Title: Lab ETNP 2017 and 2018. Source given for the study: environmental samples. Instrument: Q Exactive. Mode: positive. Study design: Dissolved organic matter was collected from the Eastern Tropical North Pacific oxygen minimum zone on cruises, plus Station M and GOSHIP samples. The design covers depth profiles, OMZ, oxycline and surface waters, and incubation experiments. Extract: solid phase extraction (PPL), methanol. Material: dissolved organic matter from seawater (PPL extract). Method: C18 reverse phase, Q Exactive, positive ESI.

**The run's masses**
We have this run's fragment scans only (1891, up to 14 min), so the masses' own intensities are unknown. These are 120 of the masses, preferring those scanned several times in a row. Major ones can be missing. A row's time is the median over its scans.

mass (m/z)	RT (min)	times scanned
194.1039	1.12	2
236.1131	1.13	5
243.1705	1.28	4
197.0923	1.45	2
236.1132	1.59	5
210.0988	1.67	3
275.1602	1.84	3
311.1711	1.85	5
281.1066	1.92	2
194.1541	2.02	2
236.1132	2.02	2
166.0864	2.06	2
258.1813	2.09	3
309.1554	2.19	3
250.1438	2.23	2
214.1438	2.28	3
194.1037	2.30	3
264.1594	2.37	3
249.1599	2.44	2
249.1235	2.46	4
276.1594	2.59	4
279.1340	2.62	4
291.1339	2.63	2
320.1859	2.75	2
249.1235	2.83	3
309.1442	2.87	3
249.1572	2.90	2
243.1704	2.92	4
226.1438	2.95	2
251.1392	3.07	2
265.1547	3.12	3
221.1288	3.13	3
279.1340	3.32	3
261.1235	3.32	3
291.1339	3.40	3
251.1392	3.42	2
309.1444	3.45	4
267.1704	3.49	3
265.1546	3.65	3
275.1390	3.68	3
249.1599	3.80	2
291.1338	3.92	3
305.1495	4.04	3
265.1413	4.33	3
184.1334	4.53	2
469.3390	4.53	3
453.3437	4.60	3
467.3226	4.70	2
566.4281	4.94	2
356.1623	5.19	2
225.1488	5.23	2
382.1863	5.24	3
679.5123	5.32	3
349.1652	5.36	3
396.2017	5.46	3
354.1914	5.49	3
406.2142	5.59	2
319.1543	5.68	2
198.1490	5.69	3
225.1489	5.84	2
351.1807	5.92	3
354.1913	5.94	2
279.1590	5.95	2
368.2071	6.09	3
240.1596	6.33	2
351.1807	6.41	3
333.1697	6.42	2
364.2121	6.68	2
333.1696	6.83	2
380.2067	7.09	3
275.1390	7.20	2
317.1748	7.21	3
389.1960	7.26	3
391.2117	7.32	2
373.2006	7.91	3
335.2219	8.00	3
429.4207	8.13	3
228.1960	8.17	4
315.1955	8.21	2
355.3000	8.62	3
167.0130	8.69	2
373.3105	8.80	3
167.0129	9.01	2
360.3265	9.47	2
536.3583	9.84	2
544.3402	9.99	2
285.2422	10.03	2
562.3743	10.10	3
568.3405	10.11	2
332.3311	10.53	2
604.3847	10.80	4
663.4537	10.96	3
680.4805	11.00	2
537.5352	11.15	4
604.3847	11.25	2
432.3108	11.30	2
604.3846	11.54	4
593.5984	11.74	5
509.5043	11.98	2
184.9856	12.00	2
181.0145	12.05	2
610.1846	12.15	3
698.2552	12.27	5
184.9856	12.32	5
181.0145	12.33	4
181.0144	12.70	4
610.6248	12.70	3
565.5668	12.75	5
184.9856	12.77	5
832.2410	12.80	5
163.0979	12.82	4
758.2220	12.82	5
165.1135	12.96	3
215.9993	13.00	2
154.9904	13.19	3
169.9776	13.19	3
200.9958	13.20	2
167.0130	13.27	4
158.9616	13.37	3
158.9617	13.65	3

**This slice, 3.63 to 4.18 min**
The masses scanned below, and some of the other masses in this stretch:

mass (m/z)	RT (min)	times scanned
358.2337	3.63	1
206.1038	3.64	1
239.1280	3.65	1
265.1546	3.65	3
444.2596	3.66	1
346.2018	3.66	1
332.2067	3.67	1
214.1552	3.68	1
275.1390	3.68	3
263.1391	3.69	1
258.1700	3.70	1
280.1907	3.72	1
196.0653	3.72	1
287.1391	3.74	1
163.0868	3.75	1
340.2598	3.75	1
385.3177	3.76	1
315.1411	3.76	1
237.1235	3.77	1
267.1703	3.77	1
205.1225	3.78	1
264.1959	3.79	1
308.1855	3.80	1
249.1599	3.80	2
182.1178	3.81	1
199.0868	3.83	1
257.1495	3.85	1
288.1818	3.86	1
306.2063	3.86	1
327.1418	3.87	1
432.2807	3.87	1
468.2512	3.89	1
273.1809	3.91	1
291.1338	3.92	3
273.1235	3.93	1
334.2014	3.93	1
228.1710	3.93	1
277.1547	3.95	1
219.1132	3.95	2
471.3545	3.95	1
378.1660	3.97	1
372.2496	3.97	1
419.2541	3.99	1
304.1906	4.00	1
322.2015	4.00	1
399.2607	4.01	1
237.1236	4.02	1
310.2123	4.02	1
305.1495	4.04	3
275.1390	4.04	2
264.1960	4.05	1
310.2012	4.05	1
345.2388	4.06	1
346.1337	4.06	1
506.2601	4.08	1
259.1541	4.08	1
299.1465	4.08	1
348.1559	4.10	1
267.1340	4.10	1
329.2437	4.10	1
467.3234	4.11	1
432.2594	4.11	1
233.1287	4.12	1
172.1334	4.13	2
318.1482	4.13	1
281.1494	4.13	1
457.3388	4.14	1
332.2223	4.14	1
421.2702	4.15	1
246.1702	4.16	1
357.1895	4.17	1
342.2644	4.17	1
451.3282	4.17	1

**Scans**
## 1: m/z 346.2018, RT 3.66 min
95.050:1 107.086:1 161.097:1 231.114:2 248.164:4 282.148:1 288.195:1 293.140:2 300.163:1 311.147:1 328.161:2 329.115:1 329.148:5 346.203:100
Small ions: 107.086 C8H11+, 95.050 C6H7O+. No confident formula. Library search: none.

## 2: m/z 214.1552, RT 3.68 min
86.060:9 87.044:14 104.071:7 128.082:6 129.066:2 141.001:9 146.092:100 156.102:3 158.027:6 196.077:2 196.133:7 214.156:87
Ion C10H20N3O2+, likely [M+H]+ of C10H19N3O2; structure open. Estimated probability 0.96.
Chance of each structure for C10H19N3O2 [M+H]+:
- CC(C)=CCNC(N)=NCCCC(=O)O: 0.21
- N-(3-carboxypropyl)-N-(3-methyl-2-butenyl) guanidine, CC(C)=CCN(CCCC(=O)O)C(=N)N: 0.10
- CC(C)=CCOC(=O)CCCN=C(N)N (in silico): 0.06
- not listed: 0.63
Peak formulas, by exact mass:
- 214.156 = C10H20N3O2+ (precursor)
- 146.092 = C5H12N3O2+ loss of C5H8
- 128.082 = C5H10N3O+ loss of C5H10O
- 104.071 = C4H10NO2+
- 87.044 = C4H7O2+
- 86.060 = C4H8NO+

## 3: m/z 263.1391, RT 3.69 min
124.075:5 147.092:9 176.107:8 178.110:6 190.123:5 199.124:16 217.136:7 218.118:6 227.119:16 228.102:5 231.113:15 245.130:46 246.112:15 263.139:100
The ion is C14H19N2O3+. Estimated probability 0.99.
Peak formulas, by exact mass:
- 263.139 = C14H19N2O3+ (precursor)
- 246.112 = C14H16NO3+ loss of NH3
- 231.113 = C13H15N2O2+ loss of CH4O
- 228.102 = C14H14NO2+ loss of H2O + NH3
- 227.119 = C14H15N2O+ loss of 2 H2O
- 218.118 = C13H16NO2+ loss of CH3NO
- 199.124 = C13H15N2+ loss of CH2O2 + H2O
- 190.123 = C12H16NO+ loss of C2H3NO2
- 178.110 = C10H14N2O+•
- 176.107 = C11H14NO+ loss of C3H5NO2
- 147.092 = C9H11N2+
- 124.075 = C7H10NO+

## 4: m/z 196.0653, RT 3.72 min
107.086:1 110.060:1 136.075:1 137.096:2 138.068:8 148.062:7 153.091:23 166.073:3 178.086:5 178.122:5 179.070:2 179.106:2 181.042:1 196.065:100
Ion C7H10N5S+, likely [M+H]+ of C7H9N5S; structure open.

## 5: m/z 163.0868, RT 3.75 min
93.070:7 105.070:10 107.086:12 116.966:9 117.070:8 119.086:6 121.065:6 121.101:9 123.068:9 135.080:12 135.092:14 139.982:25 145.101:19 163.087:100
Tentative composition C9H11N2O+.

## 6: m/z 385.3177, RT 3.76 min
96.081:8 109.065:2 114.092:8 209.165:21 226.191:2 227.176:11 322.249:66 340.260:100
Losses from the precursor: C2H7N to 340.260. Ranked ion formulas (unconfirmed): C20H41N4O3+ 0.52. The first would be C20H40N4O3 as [M+H]+. If C20H41N4O3+: assigned product ions: 340.260 C18H34N3O3+, 322.249 C18H32N3O2+, 227.176 C12H23N2O2+, 209.165 C12H21N2O+, 114.092 C6H12NO+, 96.081 C6H10N+. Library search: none.

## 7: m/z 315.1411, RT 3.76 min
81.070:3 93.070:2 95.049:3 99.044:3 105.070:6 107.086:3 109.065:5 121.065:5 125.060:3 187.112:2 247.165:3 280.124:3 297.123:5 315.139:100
Small ions: 125.060 C7H9O2+, 121.065 C8H9O+, 109.065 C7H9O+, 107.086 C8H11+, 105.070 C8H9+, 99.044 C5H7O2+, 95.049 C6H7O+, 93.070 C7H9+, 81.070 C6H9+. No confident formula. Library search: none.

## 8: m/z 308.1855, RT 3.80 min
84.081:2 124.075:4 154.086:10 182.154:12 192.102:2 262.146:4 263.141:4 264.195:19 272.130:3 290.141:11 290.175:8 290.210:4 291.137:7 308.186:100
Tentative composition C17H26NO4+. Estimated probability 0.63.
Peak formulas, by exact mass:
- 308.186 = C17H26NO4+ (precursor)
- 290.175 = C17H24NO3+ loss of H2O
- 264.195 = C16H26NO2+ loss of CO2
- 192.102 = C11H14NO2+
- 182.154 = C11H20NO+
- 154.086 = C8H12NO2+
- 124.075 = C7H10NO+
- 84.081 = C5H10N+

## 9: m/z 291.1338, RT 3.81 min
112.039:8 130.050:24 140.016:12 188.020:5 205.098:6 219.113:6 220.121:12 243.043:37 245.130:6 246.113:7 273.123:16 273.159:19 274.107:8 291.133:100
Tentative composition C15H19N2O4+.

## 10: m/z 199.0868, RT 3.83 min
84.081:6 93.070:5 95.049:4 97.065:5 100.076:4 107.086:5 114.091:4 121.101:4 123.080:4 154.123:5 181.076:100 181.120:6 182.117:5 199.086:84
Tentative composition C12H11N2O+. The call may need more than this one scan. Estimated probability 0.84.
Peak formulas, by exact mass:
- 199.086 = C12H11N2O+ (precursor)
- 181.076 = C12H9N2+ loss of H2O

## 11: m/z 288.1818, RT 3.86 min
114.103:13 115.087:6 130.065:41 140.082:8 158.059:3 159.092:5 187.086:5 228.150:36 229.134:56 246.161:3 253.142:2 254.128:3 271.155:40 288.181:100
Ion C15H22N5O+, likely [M+H]+ of C15H21N5O; structure open. Estimated probability 0.99. Class: Indoles and derivatives.
Chance of each structure for C15H21N5O [M+H]+:
- NC(N)=NCCCCNC(=O)Cc1c[nH]c2ccccc12: 0.48
- not listed: 0.52
Peak formulas, by exact mass:
- 288.181 = C15H22N5O+ (precursor)
- 271.155 = C15H19N4O+ loss of NH3
- 246.161 = C14H20N3O+ loss of CH2N2
- 229.134 = C14H17N2O+ loss of CH5N3
- 228.150 = C14H18N3+ loss of CH4N2O
- 187.086 = C11H11N2O+
- 159.092 = C10H11N2+
- 158.059 = C10H8NO+
- 140.082 = C6H10N3O+
- 130.065 = C9H8N+
- 115.087 = C5H11N2O+
- 114.103 = C5H12N3+

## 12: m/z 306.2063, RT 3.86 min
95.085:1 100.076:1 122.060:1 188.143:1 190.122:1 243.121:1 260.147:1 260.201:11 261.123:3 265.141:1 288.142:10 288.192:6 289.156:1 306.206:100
Ion C18H28NO3+, likely [M+H]+ of C18H27NO3; structure open.

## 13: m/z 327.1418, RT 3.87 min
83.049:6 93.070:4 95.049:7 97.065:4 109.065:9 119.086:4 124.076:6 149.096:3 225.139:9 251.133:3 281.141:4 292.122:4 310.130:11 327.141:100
Small ions: 149.096 C10H13O+, 124.076 C7H10NO+, 119.086 C9H11+, 109.065 C7H9O+, 97.065 C6H9O+, 95.049 C6H7O+, 93.070 C7H9+, 83.049 C5H7O+. No confident formula. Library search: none.

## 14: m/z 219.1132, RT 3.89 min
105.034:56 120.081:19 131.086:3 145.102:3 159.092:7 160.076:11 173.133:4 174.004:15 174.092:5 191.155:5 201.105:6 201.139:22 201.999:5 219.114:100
Ion C12H15N2O2+, likely [M+H]+ of C12H14N2O2; structure open. Estimated probability 0.77.
Peak formulas, by exact mass:
- 219.114 = C12H15N2O2+ (precursor)
- 174.092 = C11H12NO+ loss of CH3NO
- 160.076 = C10H10NO+ loss of C2H5NO
- 159.092 = C10H11N2+ loss of C2H4O2
- 145.102 = C11H13+ loss of CH2N2O2
- 131.086 = C10H11+ loss of C2H4N2O2
- 120.081 = C8H10N+ loss of C4H5NO2
- 105.034 = C7H5O+

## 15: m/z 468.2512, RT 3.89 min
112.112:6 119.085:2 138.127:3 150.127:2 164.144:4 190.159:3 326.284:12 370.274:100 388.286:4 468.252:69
Losses from the precursor: H3PO4 to 370.274. Ranked ion formulas (unconfirmed): C24H39NO6P+ 0.59. If C24H39NO6P+: fragment formulas: 388.286 C24H38NO3+, 370.274 C24H36NO2+, 326.284 C23H36N+, 112.112 C7H14N+. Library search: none.

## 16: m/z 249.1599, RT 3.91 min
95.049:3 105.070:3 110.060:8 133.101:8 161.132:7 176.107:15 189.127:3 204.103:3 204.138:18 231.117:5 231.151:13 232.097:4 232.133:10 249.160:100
Tentative composition C14H21N2O2+. Estimated probability 0.86.
Peak formulas, by exact mass:
- 249.160 = C14H21N2O2+ (precursor)
- 232.133 = C14H18NO2+ loss of NH3
- 204.138 = C13H18NO+ loss of CH3NO
- 204.103 = C12H14NO2+ loss of C2H7N
- 189.127 = C13H17O+ loss of CH4N2O
- 176.107 = C11H14NO+ loss of C3H7NO
- 161.132 = C12H17+ loss of C2H4N2O2
- 110.060 = C6H8NO+
- 105.070 = C8H9+
- 95.049 = C6H7O+

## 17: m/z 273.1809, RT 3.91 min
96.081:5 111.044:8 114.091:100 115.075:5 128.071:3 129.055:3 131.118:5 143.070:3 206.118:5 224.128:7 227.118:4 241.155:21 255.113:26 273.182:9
Ion C13H25N2O4+, likely [M+H]+ of C13H24N2O4; structure open. Estimated probability 0.98.
Chance of each structure for C13H24N2O4 [M+H]+:
- NC(=O)CCCCCNC(=O)CCCCCC(=O)O (in silico): 0.07
- COC(=O)CCCCC(=O)NCCCCCC(N)=O (in silico): 0.05
- not listed: 0.88
Peak formulas, by exact mass:
- 273.182 = C13H25N2O4+ (precursor)
- 241.155 = C12H21N2O3+ loss of CH4O
- 224.128 = C12H18NO3+
- 206.118 = C12H16NO2+
- 131.118 = C6H15N2O+
- 115.075 = C6H11O2+
- 114.091 = C6H12NO+
- 111.044 = C6H7O2+
- 96.081 = C6H10N+

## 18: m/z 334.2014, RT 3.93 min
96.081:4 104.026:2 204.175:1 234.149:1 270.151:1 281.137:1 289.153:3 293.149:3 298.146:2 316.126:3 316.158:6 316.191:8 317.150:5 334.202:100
Ion C19H28NO4+, likely [M+H]+ of C19H27NO4; structure open.

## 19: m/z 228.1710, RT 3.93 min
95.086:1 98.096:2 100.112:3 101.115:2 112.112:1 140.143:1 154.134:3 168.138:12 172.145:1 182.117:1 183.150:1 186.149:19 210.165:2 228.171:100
Ion C11H22N3O2+, likely [M+H]+ of C11H21N3O2; structure open. A better scan would help confirm this. Estimated probability 0.79.
Peak formulas, by exact mass:
- 228.171 = C11H22N3O2+ (precursor)
- 186.149 = C10H20NO2+ loss of CH2N2
- 183.150 = C10H19N2O+ loss of CH3NO
- 182.117 = C10H16NO2+ loss of CH6N2
- 172.145 = C8H18N3O+ loss of C3H4O
- 168.138 = C10H18NO+ loss of CH4N2O
- 154.134 = C8H16N3+ loss of C3H6O2
- 140.143 = C9H18N+ loss of C2H4N2O2
- 112.112 = C7H14N+
- 100.112 = C6H14N+
- 98.096 = C6H12N+
- 95.086 = C7H11+

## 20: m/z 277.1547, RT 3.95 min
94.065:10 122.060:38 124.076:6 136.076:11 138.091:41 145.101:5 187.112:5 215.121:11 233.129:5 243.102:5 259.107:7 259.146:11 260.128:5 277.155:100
The ion is C15H21N2O3+. A better scan would help confirm this. Estimated probability 0.95.
Peak formulas, by exact mass:
- 277.155 = C15H21N2O3+ (precursor)
- 260.128 = C15H18NO3+ loss of NH3
- 233.129 = C13H17N2O2+ loss of C2H4O
- 187.112 = C13H15O+ loss of C2H6N2O2
- 145.101 = C11H13+
- 138.091 = C8H12NO+
- 136.076 = C8H10NO+
- 124.076 = C7H10NO+
- 122.060 = C7H8NO+
- 94.065 = C6H8N+

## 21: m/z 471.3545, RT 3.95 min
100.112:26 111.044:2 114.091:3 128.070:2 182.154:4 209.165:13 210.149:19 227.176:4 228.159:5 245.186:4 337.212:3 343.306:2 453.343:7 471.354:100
[M+H]+ of C24H46N4O5; a weak lead is NCCCCCCNC(=O)CCCCC(=O)NCCCCCCNC(=O)CCCCC(=O)O or something close to it. Estimated probability 0.52.
Chance of each structure for C24H46N4O5 [M+H]+:
- NCCCCCCNC(=O)CCCCC(=O)NCCCCCCNC(=O)CCCCC(=O)O: 0.40
- not listed: 0.60
Peak formulas, by exact mass:
- 471.354 = C24H47N4O5+ (precursor)
- 453.343 = C24H45N4O4+ loss of H2O
- 343.306 = C18H39N4O2+
- 245.186 = C12H25N2O3+
- 228.159 = C12H22NO3+
- 227.176 = C12H23N2O2+
- 210.149 = C12H20NO2+
- 209.165 = C12H21N2O+
- 182.154 = C11H20NO+
- 128.070 = C6H10NO2+
- 114.091 = C6H12NO+
- 111.044 = C6H7O2+
- 100.112 = C6H14N+

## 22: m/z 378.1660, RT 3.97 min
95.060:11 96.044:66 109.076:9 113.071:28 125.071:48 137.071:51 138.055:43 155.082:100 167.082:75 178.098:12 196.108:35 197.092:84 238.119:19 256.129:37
Elutes with scan 18, and together they fit one molecule, C19H27NO4, as [M+H]+ there and [M+2Na-H]+ here. Going by this scan only: Tentative composition C18H24N3O6+. Estimated probability 0.84.
Peak formulas, by exact mass:
- 256.129 = C11H18N3O4+
- 238.119 = C11H16N3O3+
- 197.092 = C9H13N2O3+
- 196.108 = C9H14N3O2+
- 178.098 = C9H12N3O+
- 167.082 = C8H11N2O2+
- 155.082 = C7H11N2O2+
- 138.055 = C7H8NO2+
- 137.071 = C7H9N2O+
- 125.071 = C6H9N2O+
- 113.071 = C5H9N2O+
- 109.076 = C6H9N2+
- 96.044 = C5H6NO+
- 95.060 = C5H7N2+

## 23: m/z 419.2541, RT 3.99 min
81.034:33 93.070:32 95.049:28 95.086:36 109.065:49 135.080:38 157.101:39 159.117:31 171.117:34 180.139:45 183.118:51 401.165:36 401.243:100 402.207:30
Losses from the precursor: H2O to 401.243. Small ions: 171.117 C13H15+, 159.117 C12H15+, 157.101 C12H13+, 135.080 C9H11O+, 109.065 C7H9O+, 95.086 C7H11+, 95.049 C6H7O+, 93.070 C7H9+, 81.034 C5H5O+. No confident formula. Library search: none.

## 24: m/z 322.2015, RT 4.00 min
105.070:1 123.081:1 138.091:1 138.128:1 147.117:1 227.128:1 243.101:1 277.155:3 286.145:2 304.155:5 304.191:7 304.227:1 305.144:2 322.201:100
The ion is C18H28NO4+.

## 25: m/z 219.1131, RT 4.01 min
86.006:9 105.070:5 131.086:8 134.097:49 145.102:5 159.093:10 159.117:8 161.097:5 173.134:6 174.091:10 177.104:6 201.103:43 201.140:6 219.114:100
Losses from the precursor: H2O to 201.103, C2H2O to 177.104, CH3NO to 174.091, C2H4O2 to 159.093. Ranked ion formulas (unconfirmed): C12H15N2O2+ 0.90. The first would be C12H14N2O2 as [M+H]+. If C12H15N2O2+: fragment formulas: 201.103 C12H13N2O+, 174.091 C11H12NO+, 161.097 C11H13O+, 159.093 C10H11N2+, 145.102 C11H13+, 134.097 C9H12N+, 131.086 C10H11+, 105.070 C8H9+. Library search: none.

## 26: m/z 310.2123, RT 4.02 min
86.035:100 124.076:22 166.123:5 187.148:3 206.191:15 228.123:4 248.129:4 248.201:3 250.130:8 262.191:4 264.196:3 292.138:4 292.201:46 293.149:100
Losses from the precursor: H2O to 292.201. Small ions: 124.076 C7H10NO+. No confident formula. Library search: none.

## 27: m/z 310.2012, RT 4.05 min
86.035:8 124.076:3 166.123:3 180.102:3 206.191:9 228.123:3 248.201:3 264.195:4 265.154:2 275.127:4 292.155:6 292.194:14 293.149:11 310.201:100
Tentative composition C17H28NO4+.

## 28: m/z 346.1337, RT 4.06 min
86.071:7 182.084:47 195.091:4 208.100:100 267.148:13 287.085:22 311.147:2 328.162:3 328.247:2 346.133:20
Ranked ion formulas (unconfirmed): C16H20N5O2S+ 0.56; C24H16N3+ 0.43. The first would be C16H19N5O2S as [M+H]+. If C16H20N5O2S+: assigned ions: 287.085 C15H15N2O2S+, 86.071 C3H8N3+. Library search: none.

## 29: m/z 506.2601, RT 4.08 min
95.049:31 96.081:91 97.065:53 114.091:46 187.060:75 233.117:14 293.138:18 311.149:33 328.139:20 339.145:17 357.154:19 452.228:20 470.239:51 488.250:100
Ion C23H40NO11+, likely [M+H]+ of C23H39NO11; structure open. Estimated probability 0.98.
Peak formulas, by exact mass:
- 488.250 = C23H38NO10+ loss of H2O
- 470.239 = C23H36NO9+ loss of 2 H2O
- 452.228 = C23H34NO8+ loss of 3 H2O
- 357.154 = C17H25O8+
- 328.139 = C15H22NO7+
- 311.149 = C16H23O6+
- 233.117 = C14H17O3+
- 187.060 = C8H11O5+
- 114.091 = C6H12NO+
- 97.065 = C6H9O+
- 96.081 = C6H10N+
- 95.049 = C6H7O+

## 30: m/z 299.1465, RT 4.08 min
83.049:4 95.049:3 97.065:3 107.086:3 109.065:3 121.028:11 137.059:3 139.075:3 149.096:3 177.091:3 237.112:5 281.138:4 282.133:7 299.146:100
Small ions: 149.096 C10H13O+, 109.065 C7H9O+, 107.086 C8H11+, 97.065 C6H9O+, 95.049 C6H7O+, 83.049 C5H7O+. No confident formula. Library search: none.

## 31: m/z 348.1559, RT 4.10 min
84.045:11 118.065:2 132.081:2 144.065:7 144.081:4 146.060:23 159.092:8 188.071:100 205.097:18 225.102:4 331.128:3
Ion C17H22N3O5+, likely [M+H]+ of C17H21N3O5; structure open. Estimated probability 0.96.
Peak formulas, by exact mass:
- 225.102 = C14H13N2O+
- 205.097 = C11H13N2O2+
- 188.071 = C11H10NO2+
- 159.092 = C10H11N2+
- 146.060 = C9H8NO+
- 144.065 = C6H10NO3+
- 84.045 = C4H6NO+

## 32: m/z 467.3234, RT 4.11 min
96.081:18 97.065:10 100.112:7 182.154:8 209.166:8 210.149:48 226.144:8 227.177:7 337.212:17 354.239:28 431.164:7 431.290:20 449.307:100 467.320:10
Ion C24H43N4O5+, likely [M+H]+ of C24H42N4O5; structure open.

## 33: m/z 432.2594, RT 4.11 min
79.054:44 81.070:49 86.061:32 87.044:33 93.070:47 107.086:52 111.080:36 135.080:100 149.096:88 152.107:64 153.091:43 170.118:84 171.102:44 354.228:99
Tentative composition C21H38NO8+. Estimated probability 0.81.
Peak formulas, by exact mass:
- 354.228 = C19H32NO5+ loss of C2H6O3
- 171.102 = C9H15O3+
- 170.118 = C9H16NO2+
- 153.091 = C9H13O2+
- 152.107 = C9H14NO+
- 149.096 = C10H13O+
- 135.080 = C9H11O+
- 111.080 = C7H11O+
- 107.086 = C8H11+
- 93.070 = C7H9+
- 87.044 = C4H7O2+
- 86.061 = C4H8NO+
- 81.070 = C6H9+
- 79.054 = C6H7+

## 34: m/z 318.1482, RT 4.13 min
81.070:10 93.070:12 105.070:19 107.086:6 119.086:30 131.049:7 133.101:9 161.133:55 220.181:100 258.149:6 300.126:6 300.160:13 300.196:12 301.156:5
Ranked ion formulas (unconfirmed): C13H24N3O4S+ 0.88. The first would be C13H23N3O4S as [M+H]+. If C13H24N3O4S+: fragment formulas: 220.181 C13H22N3+, 161.133 C12H17+, 131.049 C9H7O+, 119.086 C9H11+, 107.086 C8H11+, 105.070 C8H9+, 93.070 C7H9+, 81.070 C6H9+. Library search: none.

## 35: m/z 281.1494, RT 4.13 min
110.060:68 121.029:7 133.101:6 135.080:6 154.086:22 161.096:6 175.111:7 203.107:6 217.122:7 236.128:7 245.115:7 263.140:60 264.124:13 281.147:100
Losses from the precursor: NH3 to 264.124. Small ions: 154.086 C8H12NO2+, 135.080 C9H11O+, 110.060 C6H8NO+. No confident formula. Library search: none.

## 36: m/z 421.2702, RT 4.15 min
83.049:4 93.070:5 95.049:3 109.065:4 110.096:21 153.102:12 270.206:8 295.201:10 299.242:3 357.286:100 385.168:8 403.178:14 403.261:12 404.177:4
Losses from the precursor: H2O to 403.261. Small ions: 153.102 C8H13N2O+, 110.096 C7H12N+. No confident formula. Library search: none.

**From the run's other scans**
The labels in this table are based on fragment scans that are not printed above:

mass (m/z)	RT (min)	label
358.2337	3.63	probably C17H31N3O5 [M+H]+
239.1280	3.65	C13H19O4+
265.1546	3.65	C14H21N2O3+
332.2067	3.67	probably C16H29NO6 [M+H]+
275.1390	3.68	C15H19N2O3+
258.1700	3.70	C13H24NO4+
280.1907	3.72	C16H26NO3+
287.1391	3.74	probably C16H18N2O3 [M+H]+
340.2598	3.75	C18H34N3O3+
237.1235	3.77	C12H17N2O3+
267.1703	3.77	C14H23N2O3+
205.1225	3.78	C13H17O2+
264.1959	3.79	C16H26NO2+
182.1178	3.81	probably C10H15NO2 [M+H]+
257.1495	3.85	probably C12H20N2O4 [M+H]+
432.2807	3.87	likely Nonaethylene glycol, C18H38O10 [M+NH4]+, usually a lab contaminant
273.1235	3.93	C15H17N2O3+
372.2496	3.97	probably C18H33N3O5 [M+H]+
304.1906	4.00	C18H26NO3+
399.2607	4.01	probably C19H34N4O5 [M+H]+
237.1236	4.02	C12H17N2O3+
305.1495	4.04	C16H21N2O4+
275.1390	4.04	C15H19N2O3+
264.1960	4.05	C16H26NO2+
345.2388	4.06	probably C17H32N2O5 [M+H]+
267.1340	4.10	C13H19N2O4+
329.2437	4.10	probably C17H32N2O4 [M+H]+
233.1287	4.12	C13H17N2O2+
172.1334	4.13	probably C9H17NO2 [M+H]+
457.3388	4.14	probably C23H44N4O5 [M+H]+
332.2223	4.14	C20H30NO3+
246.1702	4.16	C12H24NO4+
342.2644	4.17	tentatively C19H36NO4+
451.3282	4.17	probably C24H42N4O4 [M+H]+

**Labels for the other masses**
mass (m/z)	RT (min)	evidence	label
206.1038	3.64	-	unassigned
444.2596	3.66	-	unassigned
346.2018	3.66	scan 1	unassigned
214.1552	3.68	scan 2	probably C10H19N3O2 [M+H]+
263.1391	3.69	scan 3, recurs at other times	C14H19N2O3+ (perhaps background, or a peak's tail)
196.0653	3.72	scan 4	probably C7H9N5S [M+H]+
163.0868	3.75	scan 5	tentatively C9H11N2O+
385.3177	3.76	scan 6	unassigned
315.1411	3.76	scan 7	unassigned
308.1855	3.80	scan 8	tentatively C17H26NO4+
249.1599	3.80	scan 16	tentatively C14H21N2O2+
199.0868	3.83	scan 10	tentatively C12H11N2O+
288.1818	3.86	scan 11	probably C15H21N5O [M+H]+
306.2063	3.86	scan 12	probably C18H27NO3 [M+H]+
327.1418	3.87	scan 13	unassigned
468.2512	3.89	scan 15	unassigned
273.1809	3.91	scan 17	probably C13H24N2O4 [M+H]+
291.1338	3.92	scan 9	tentatively C15H19N2O4+
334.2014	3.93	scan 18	probably C19H27NO4 [M+H]+
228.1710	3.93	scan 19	probably C11H21N3O2 [M+H]+
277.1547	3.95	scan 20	probably C15H21N2O3+
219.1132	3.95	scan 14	probably C12H14N2O2 [M+H]+
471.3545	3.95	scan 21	tentatively NCCCCCCNC(=O)CCCCC(=O)NCCCCCCNC(=O)CCCCC(=O)O or an isomer, C24H46N4O5 [M+H]+, usually a lab contaminant
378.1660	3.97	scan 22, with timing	tentatively C18H24N3O6+, though it may just be [M+2Na-H]+ of the molecule that gives 334.2014 (C19H27NO4)
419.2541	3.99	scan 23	unassigned
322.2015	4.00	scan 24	probably C18H28NO4+
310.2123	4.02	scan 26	unassigned
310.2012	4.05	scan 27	tentatively C17H28NO4+
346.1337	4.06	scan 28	unassigned
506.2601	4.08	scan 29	probably C23H39NO11 [M+H]+
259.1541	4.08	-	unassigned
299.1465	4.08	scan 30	unassigned
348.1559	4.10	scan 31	probably C17H21N3O5 [M+H]+
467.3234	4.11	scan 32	probably C24H42N4O5 [M+H]+
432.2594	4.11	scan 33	tentatively C21H38NO8+
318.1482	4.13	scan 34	unassigned
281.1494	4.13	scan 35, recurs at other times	unassigned (perhaps background, or a peak's tail)
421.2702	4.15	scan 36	unassigned
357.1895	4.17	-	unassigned